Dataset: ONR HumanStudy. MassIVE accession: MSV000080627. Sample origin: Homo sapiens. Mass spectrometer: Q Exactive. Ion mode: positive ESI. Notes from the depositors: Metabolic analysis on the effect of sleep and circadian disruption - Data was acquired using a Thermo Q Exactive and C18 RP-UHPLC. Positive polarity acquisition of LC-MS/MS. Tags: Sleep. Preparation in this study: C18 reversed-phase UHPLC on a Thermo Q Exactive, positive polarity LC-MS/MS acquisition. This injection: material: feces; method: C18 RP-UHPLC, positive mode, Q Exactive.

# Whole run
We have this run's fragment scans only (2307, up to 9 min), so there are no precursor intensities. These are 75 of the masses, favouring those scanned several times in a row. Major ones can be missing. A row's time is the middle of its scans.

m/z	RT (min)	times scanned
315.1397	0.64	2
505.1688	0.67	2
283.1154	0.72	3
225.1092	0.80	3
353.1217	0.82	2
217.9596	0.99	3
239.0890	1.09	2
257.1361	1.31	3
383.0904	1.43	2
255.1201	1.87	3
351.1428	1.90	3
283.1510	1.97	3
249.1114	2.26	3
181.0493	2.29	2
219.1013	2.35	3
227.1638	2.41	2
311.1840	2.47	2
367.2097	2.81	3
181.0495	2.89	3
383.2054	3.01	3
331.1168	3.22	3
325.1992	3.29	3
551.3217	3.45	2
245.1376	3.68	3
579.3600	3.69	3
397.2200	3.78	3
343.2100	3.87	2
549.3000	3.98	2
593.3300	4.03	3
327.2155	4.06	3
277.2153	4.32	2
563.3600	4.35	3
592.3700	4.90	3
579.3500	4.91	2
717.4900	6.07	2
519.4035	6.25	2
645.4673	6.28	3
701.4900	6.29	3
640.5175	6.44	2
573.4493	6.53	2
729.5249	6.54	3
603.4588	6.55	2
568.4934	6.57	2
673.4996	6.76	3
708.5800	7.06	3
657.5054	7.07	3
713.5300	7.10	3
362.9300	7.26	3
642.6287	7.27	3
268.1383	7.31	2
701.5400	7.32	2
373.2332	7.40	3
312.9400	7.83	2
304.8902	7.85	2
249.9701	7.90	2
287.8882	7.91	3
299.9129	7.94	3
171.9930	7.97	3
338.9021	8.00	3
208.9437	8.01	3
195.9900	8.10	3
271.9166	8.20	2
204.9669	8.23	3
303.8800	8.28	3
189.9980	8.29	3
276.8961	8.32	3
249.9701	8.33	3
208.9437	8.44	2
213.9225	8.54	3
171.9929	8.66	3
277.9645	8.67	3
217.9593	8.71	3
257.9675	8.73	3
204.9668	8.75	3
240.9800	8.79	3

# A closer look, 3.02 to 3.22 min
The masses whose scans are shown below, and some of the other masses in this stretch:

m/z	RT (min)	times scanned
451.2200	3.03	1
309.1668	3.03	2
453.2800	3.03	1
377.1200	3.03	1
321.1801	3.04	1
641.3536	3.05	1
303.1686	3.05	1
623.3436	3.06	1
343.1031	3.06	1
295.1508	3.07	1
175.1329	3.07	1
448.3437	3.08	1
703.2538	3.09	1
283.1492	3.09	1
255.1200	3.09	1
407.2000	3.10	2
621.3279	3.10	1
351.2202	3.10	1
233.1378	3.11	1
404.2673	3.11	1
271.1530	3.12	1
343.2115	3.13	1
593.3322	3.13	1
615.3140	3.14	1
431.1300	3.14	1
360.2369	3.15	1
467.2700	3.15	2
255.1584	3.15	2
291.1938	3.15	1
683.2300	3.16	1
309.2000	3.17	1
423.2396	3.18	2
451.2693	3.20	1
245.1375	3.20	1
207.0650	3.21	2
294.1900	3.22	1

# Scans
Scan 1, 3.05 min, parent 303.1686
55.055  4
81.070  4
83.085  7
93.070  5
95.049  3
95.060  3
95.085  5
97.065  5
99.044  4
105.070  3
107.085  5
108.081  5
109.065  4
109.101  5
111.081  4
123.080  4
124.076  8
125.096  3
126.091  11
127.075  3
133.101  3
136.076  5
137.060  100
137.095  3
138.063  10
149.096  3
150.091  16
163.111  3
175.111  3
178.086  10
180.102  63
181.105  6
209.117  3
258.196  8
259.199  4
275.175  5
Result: Ion formula probably C17H23N2O3+. A better scan would help confirm this.
Peak formulas, by exact mass: 83.085 = C6H11+ | 93.070 = C7H9+ | 95.085 = C7H11+ | 97.065 = C6H9O+ | 99.044 = C5H7O2+ | 107.085 = C8H11+ | 108.081 = C7H10N+ | 109.101 = C8H13+ | 124.076 = C7H10NO+ | 126.091 = C7H12NO+ | 136.076 = C8H10NO+ | 137.060 = C8H9O2+ | 150.091 = C9H12NO+ | 178.086 = C10H12NO2+ | 180.102 = C10H14NO2+ | 275.175 = C16H23N2O2+ loss of CO

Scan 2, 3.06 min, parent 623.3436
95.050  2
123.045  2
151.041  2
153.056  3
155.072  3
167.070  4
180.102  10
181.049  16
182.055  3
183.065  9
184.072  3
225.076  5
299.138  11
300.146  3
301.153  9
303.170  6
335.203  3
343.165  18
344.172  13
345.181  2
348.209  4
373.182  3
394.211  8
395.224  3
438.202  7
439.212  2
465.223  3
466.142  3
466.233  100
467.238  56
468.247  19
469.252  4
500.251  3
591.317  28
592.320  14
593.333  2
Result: Ion formula probably C34H47N4O7+.
Peak formulas, by exact mass: 180.102 = C10H14NO2+ | 299.138 = C17H19N2O3+ | 303.170 = C17H23N2O3+ | 343.165 = C19H23N2O4+ | 344.172 = C16H26NO7+ | 348.209 = C22H26N3O+ | 394.211 = C23H28N3O3+ | 438.202 = C24H28N3O5+ | 468.247 = C26H34N3O5+ | 591.317 = C33H43N4O6+ loss of CH4O

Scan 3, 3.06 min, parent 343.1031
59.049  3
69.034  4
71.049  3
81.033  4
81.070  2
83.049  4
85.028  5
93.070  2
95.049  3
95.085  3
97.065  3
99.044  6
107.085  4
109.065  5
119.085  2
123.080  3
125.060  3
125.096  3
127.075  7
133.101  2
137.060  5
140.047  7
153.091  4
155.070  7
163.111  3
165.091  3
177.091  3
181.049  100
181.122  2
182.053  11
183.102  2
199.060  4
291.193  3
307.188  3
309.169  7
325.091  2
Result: Ion formula probably C15H19O9+.
Peak formulas, by exact mass: 81.033 = C5H5O+ | 85.028 = C4H5O2+ | 99.044 = C5H7O2+ | 109.065 = C7H9O+ | 127.075 = C7H11O2+ | 137.060 = C8H9O2+ | 155.070 = C8H11O3+ | 181.049 = C9H9O4+ | 199.060 = C9H11O5+

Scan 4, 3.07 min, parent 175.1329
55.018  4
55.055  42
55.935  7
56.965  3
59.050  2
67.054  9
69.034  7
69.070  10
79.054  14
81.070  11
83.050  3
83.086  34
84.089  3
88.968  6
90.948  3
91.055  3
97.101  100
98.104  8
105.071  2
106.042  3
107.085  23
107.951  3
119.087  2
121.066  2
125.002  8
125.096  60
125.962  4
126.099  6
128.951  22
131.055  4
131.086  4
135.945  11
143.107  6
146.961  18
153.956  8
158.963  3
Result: Likely formula C9H18O3 ([M+H]+, ion C9H19O3+).
Peak formulas, by exact mass: 55.055 = C4H7+ | 67.054 = C5H7+ | 69.034 = C4H5O+ | 69.070 = C5H9+ | 79.054 = C6H7+ | 81.070 = C6H9+ | 83.086 = C6H11+ loss of C3H8O3 | 97.101 = C7H13+ loss of C2H6O3 | 107.085 = C8H11+ | 143.107 = C8H15O2+ loss of CH4O

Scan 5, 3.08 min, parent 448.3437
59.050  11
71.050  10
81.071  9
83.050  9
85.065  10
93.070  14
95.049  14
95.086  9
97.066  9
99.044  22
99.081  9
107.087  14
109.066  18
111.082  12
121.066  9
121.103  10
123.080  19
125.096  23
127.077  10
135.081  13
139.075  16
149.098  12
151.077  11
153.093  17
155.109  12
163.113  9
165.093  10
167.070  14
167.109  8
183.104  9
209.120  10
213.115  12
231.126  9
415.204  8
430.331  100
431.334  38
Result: Ion formula probably C27H46NO4+.
Possible structures for C27H45NO4 [M+H]+ (probability): Arachidonoylcarnitine, CCCCCC=CCC=CCC=CCC=CCCCC(=O)C(O)(CC(=O)[O-])C[N+](C)(C)C 10% | something else 90%
Peak formulas, by exact mass: 59.050 = C3H7O+ | 71.050 = C4H7O+ | 81.071 = C6H9+ | 83.050 = C5H7O+ | 85.065 = C5H9O+ | 93.070 = C7H9+ | 95.049 = C6H7O+ | 95.086 = C7H11+ | 97.066 = C6H9O+ | 99.044 = C5H7O2+ | 99.081 = C6H11O+ | 107.087 = C8H11+ | 109.066 = C7H9O+ | 111.082 = C7H11O+ | 121.066 = C8H9O+ | 127.077 = C7H11O2+ | 135.081 = C9H11O+ | 139.075 = C8H11O2+ | 167.070 = C9H11O3+ | 430.331 = C27H44NO3+ loss of H2O

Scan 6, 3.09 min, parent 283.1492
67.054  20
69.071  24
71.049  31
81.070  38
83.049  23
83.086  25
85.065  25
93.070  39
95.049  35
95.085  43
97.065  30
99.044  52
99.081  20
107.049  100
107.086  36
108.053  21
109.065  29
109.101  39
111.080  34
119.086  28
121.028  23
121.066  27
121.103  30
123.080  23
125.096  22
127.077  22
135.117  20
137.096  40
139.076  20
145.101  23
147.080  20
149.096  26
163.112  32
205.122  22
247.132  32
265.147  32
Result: Fragments with one fitting formula: 145.101 C11H13+, 135.117 C10H15+, 119.086 C9H11+, 109.101 C8H13+, 107.086 C8H11+, 95.085 C7H11+, 93.070 C7H9+, 83.086 C6H11+, 81.070 C6H9+, 69.071 C5H9+, 67.054 C5H7+. No confident formula. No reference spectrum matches.

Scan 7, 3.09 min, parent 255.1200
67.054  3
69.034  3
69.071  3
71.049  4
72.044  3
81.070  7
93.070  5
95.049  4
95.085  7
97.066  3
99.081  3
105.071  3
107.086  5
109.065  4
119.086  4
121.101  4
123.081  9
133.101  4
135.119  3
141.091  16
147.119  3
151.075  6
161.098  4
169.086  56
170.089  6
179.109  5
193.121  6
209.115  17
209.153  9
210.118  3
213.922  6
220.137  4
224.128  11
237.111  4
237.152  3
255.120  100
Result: Ion formula probably C11H20NaO5+.
Peak formulas, by exact mass: 67.054 = C5H7+ | 69.034 = C4H5O+ | 69.071 = C5H9+ | 71.049 = C4H7O+ | 81.070 = C6H9+ | 93.070 = C7H9+ | 95.049 = C6H7O+ | 95.085 = C7H11+ | 97.066 = C6H9O+ | 99.081 = C6H11O+ | 105.071 = C8H9+ | 107.086 = C8H11+ | 109.065 = C7H9O+ | 119.086 = C9H11+ | 133.101 = C10H13+ | 141.091 = C8H13O2+ | 151.075 = C9H11O2+ | 169.086 = C9H13O3+ | 193.121 = C10H18NaO2+ loss of CH2O3 | 209.115 = C10H18NaO3+ loss of CH2O2 | 237.111 = C11H18NaO4+ loss of H2O | 255.120 = C11H20NaO5+ precursor

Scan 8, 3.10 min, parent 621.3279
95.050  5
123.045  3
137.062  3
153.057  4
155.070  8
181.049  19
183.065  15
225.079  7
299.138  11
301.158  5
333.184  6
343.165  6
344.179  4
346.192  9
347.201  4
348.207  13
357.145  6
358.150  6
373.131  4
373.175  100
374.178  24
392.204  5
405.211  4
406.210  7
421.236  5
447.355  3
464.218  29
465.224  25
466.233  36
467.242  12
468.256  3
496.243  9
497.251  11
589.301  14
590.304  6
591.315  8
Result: Ion formula probably C34H45N4O7+.
Peak formulas, by exact mass: 95.050 = C6H7O+ | 155.070 = C8H11O3+ | 299.138 = C17H19N2O3+ | 301.158 = C22H21O+ | 333.184 = C23H25O2+ | 343.165 = C19H23N2O4+ | 344.179 = C15H26N3O6+ | 346.192 = C22H24N3O+ | 347.201 = C24H27O2+ | 348.207 = C22H26N3O+ | 357.145 = C19H21N2O5+ | 373.175 = C20H25N2O5+ | 392.204 = C21H30NO6+ | 464.218 = C26H30N3O5+ | 465.224 = C28H33O6+ | 466.233 = C26H32N3O5+ | 467.242 = C28H35O6+ | 496.243 = C27H34N3O6+ | 497.251 = C29H37O7+ | 589.301 = C33H41N4O6+ loss of CH4O | 591.315 = C33H43N4O6+ loss of CH2O

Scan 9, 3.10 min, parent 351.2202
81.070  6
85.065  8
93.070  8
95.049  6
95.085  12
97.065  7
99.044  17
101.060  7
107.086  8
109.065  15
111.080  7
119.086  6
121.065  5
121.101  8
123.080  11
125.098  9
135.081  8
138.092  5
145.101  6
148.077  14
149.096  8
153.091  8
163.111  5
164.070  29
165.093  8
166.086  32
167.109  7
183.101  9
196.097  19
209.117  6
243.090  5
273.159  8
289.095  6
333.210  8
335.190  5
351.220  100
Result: Losses from the precursor: H2O to 333.210. Fragments with one fitting formula: 145.101 C11H13+, 119.086 C9H11+, 107.086 C8H11+, 95.085 C7H11+, 93.070 C7H9+, 81.070 C6H9+. No confident formula. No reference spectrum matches.

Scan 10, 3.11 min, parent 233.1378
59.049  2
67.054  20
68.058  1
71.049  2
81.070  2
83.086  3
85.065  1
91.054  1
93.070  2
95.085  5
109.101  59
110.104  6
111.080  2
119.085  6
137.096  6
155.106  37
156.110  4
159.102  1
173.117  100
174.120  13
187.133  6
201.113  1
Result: Likely formula C11H20O5 ([M+H]+, ion C11H21O5+).
Peak formulas, by exact mass: 67.054 = C5H7+ | 95.085 = C7H11+ | 109.101 = C8H13+ | 119.085 = C9H11+ | 137.096 = C9H13O+ | 155.106 = C9H15O2+ loss of C2H6O3 | 173.117 = C9H17O3+ loss of C2H4O2 | 187.133 = C10H19O3+ loss of CH2O2

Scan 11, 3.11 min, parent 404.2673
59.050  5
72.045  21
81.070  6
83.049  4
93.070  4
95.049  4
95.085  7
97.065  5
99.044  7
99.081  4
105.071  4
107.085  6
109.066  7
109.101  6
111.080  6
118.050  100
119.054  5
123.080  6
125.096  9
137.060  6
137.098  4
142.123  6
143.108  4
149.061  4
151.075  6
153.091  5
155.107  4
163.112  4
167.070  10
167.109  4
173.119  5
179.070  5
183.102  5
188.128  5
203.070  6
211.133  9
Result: Fragments with one fitting formula: 118.050 C4H8NO3+, 109.101 C8H13+, 109.066 C7H9O+, 107.085 C8H11+, 95.085 C7H11+, 81.070 C6H9+, 72.045 C3H6NO+, 59.050 C3H7O+. No confident formula. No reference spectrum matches.

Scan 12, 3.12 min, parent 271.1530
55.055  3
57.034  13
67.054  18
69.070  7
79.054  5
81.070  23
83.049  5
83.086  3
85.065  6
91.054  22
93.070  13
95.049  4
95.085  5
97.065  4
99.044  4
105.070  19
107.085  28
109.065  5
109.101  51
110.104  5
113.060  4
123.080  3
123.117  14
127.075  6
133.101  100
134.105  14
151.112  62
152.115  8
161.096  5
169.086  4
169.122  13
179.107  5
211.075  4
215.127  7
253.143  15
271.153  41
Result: Composition C14H23O5+; not identified further.
Peak formulas, by exact mass: 57.034 = C3H5O+ | 67.054 = C5H7+ | 69.070 = C5H9+ | 79.054 = C6H7+ | 81.070 = C6H9+ | 83.049 = C5H7O+ | 85.065 = C5H9O+ | 91.054 = C7H7+ | 93.070 = C7H9+ | 95.049 = C6H7O+ | 95.085 = C7H11+ | 99.044 = C5H7O2+ | 105.070 = C8H9+ | 107.085 = C8H11+ | 109.065 = C7H9O+ | 109.101 = C8H13+ | 123.117 = C9H15+ | 127.075 = C7H11O2+ | 133.101 = C10H13+ | 151.112 = C10H15O+ | 161.096 = C11H13O+ | 169.122 = C10H17O2+ | 179.107 = C11H15O2+ loss of C3H8O3 | 215.127 = C11H19O4+ loss of C3H4O | 253.143 = C14H21O4+ loss of H2O | 271.153 = C14H23O5+ precursor

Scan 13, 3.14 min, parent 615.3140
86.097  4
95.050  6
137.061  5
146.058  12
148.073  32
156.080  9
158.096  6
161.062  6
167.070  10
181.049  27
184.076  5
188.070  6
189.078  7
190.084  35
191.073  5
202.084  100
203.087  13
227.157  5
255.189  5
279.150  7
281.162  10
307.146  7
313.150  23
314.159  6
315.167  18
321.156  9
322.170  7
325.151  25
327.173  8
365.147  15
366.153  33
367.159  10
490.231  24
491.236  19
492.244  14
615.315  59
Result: [M+Na]+ of C33H44N4O6; best candidate, uncertain: Urobilinogen, CCC1=C(C)C(Cc2[nH]c(Cc3[nH]c(CC4NC(=O)C(C)=C4CC)c(C)c3CCC(=O)O)c(CCC(=O)O)c2C)NC1=O.
Possible structures for C33H44N4O6 [M+Na]+ (probability): Urobilinogen, CCC1=C(C)C(Cc2[nH]c(Cc3[nH]c(CC4NC(=O)C(C)=C4CC)c(C)c3CCC(=O)O)c(CCC(=O)O)c2C)NC1=O 62% | CCC1=C(C)C(Cc2[nH]c(Cc3[nH]c(CC4NC(=O)C(CC)=C4C)c(C)c3CCC(=O)O)c(CCC(=O)O)c2C)NC1=O 4% | something else 34%
Peak formulas, by exact mass: 95.050 = C6H7O+ | 146.058 = C7H9NNaO+ | 148.073 = C7H11NNaO+ | 156.080 = C11H10N+ | 158.096 = C11H12N+ | 167.070 = C9H11O3+ | 184.076 = C12H10NO+ | 188.070 = C11H10NO2+ | 279.150 = C18H19N2O+ | 492.244 = C26H35N3NaO5+ | 615.315 = C33H44N4NaO6+ precursor

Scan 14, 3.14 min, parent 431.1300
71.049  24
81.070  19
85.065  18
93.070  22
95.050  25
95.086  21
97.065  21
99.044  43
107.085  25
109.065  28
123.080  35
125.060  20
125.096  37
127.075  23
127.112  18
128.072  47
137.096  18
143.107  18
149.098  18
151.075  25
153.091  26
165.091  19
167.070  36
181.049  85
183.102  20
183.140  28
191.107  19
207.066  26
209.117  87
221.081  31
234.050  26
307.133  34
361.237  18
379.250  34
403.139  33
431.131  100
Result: Fragments with one fitting formula: 107.085 C8H11+, 95.086 C7H11+, 95.050 C6H7O+, 93.070 C7H9+, 81.070 C6H9+. No confident formula. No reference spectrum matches.

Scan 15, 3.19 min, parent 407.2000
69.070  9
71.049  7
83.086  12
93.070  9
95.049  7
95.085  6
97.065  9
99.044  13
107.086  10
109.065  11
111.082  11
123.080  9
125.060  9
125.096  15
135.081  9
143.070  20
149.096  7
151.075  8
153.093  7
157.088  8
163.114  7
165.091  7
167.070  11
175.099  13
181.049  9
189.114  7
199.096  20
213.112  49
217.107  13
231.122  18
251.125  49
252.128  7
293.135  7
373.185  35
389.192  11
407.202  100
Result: Ion formula probably C20H32NaO7+. A better scan would help confirm this.
Peak formulas, by exact mass: 69.070 = C5H9+ | 71.049 = C4H7O+ | 83.086 = C6H11+ | 93.070 = C7H9+ | 95.049 = C6H7O+ | 95.085 = C7H11+ | 97.065 = C6H9O+ | 99.044 = C5H7O2+ | 107.086 = C8H11+ | 109.065 = C7H9O+ | 111.082 = C7H11O+ | 125.060 = C7H9O2+ | 135.081 = C9H11O+ | 143.070 = C7H11O3+ | 151.075 = C9H11O2+ | 165.091 = C10H13O2+ | 167.070 = C9H11O3+ | 181.049 = C9H9O4+ | 199.096 = C10H15O4+ | 213.112 = C11H17O4+ | 217.107 = C10H17O5+ | 251.125 = C12H20NaO4+ | 293.135 = C14H22NaO5+ | 389.192 = C20H30NaO6+ loss of H2O | 407.202 = C20H32NaO7+ precursor

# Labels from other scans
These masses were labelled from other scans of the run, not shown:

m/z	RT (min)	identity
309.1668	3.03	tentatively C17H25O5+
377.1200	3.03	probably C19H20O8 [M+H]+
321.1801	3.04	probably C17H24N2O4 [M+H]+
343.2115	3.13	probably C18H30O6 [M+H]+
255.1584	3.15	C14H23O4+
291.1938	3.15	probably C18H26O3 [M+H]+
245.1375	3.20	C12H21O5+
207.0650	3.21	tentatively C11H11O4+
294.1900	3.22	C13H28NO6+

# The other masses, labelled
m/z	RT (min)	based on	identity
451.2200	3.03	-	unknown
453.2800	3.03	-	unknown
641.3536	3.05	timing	probably [2M+H]+ of the molecule that gives 321.1801 (C17H24N2O4)
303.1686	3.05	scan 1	tentatively C17H23N2O3+
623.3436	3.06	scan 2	tentatively C34H47N4O7+
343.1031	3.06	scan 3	tentatively C15H19O9+
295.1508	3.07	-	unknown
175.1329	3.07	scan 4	probably C9H18O3 [M+H]+
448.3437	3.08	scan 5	tentatively C27H46NO4+
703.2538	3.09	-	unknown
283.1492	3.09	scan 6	unknown
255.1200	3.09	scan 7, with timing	probably [M+Na]+ of the molecule that gives 233.1378 (C11H20O5)
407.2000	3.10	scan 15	tentatively C20H32NaO7+
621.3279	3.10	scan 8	tentatively C34H45N4O7+
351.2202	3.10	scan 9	unknown
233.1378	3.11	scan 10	probably C11H20O5 [M+H]+
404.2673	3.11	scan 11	unknown
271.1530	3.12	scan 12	C14H23O5+
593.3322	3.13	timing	probably [M+H]+ of the molecule that gives 615.3140 (tentatively Urobilinogen)
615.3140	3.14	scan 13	tentatively Urobilinogen, C33H44N4O6 [M+Na]+
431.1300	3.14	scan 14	unknown
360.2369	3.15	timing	probably [M+NH4]+ of the molecule that gives 343.2115 (C18H30O6)
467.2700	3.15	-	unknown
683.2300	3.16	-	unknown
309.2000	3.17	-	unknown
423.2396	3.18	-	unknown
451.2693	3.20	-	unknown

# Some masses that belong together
- At 3.04 min, 2 masses probably come from one molecule, C17H24N2O4: 321.1801 [M+H]+ and 641.3536 [2M+H]+.
- At 3.11 min, 2 masses probably come from one molecule, C11H20O5: 233.1378 [M+H]+ and 255.1200 [M+Na]+.
- At 3.13 min, 2 masses probably come from one molecule, C18H30O6: 343.2115 [M+H]+ and 360.2369 [M+NH4]+.
- At 3.14 min, 2 masses probably come from one molecule, tentatively Urobilinogen (C33H44N4O6): 615.3140 [M+Na]+ and 593.3322 [M+H]+.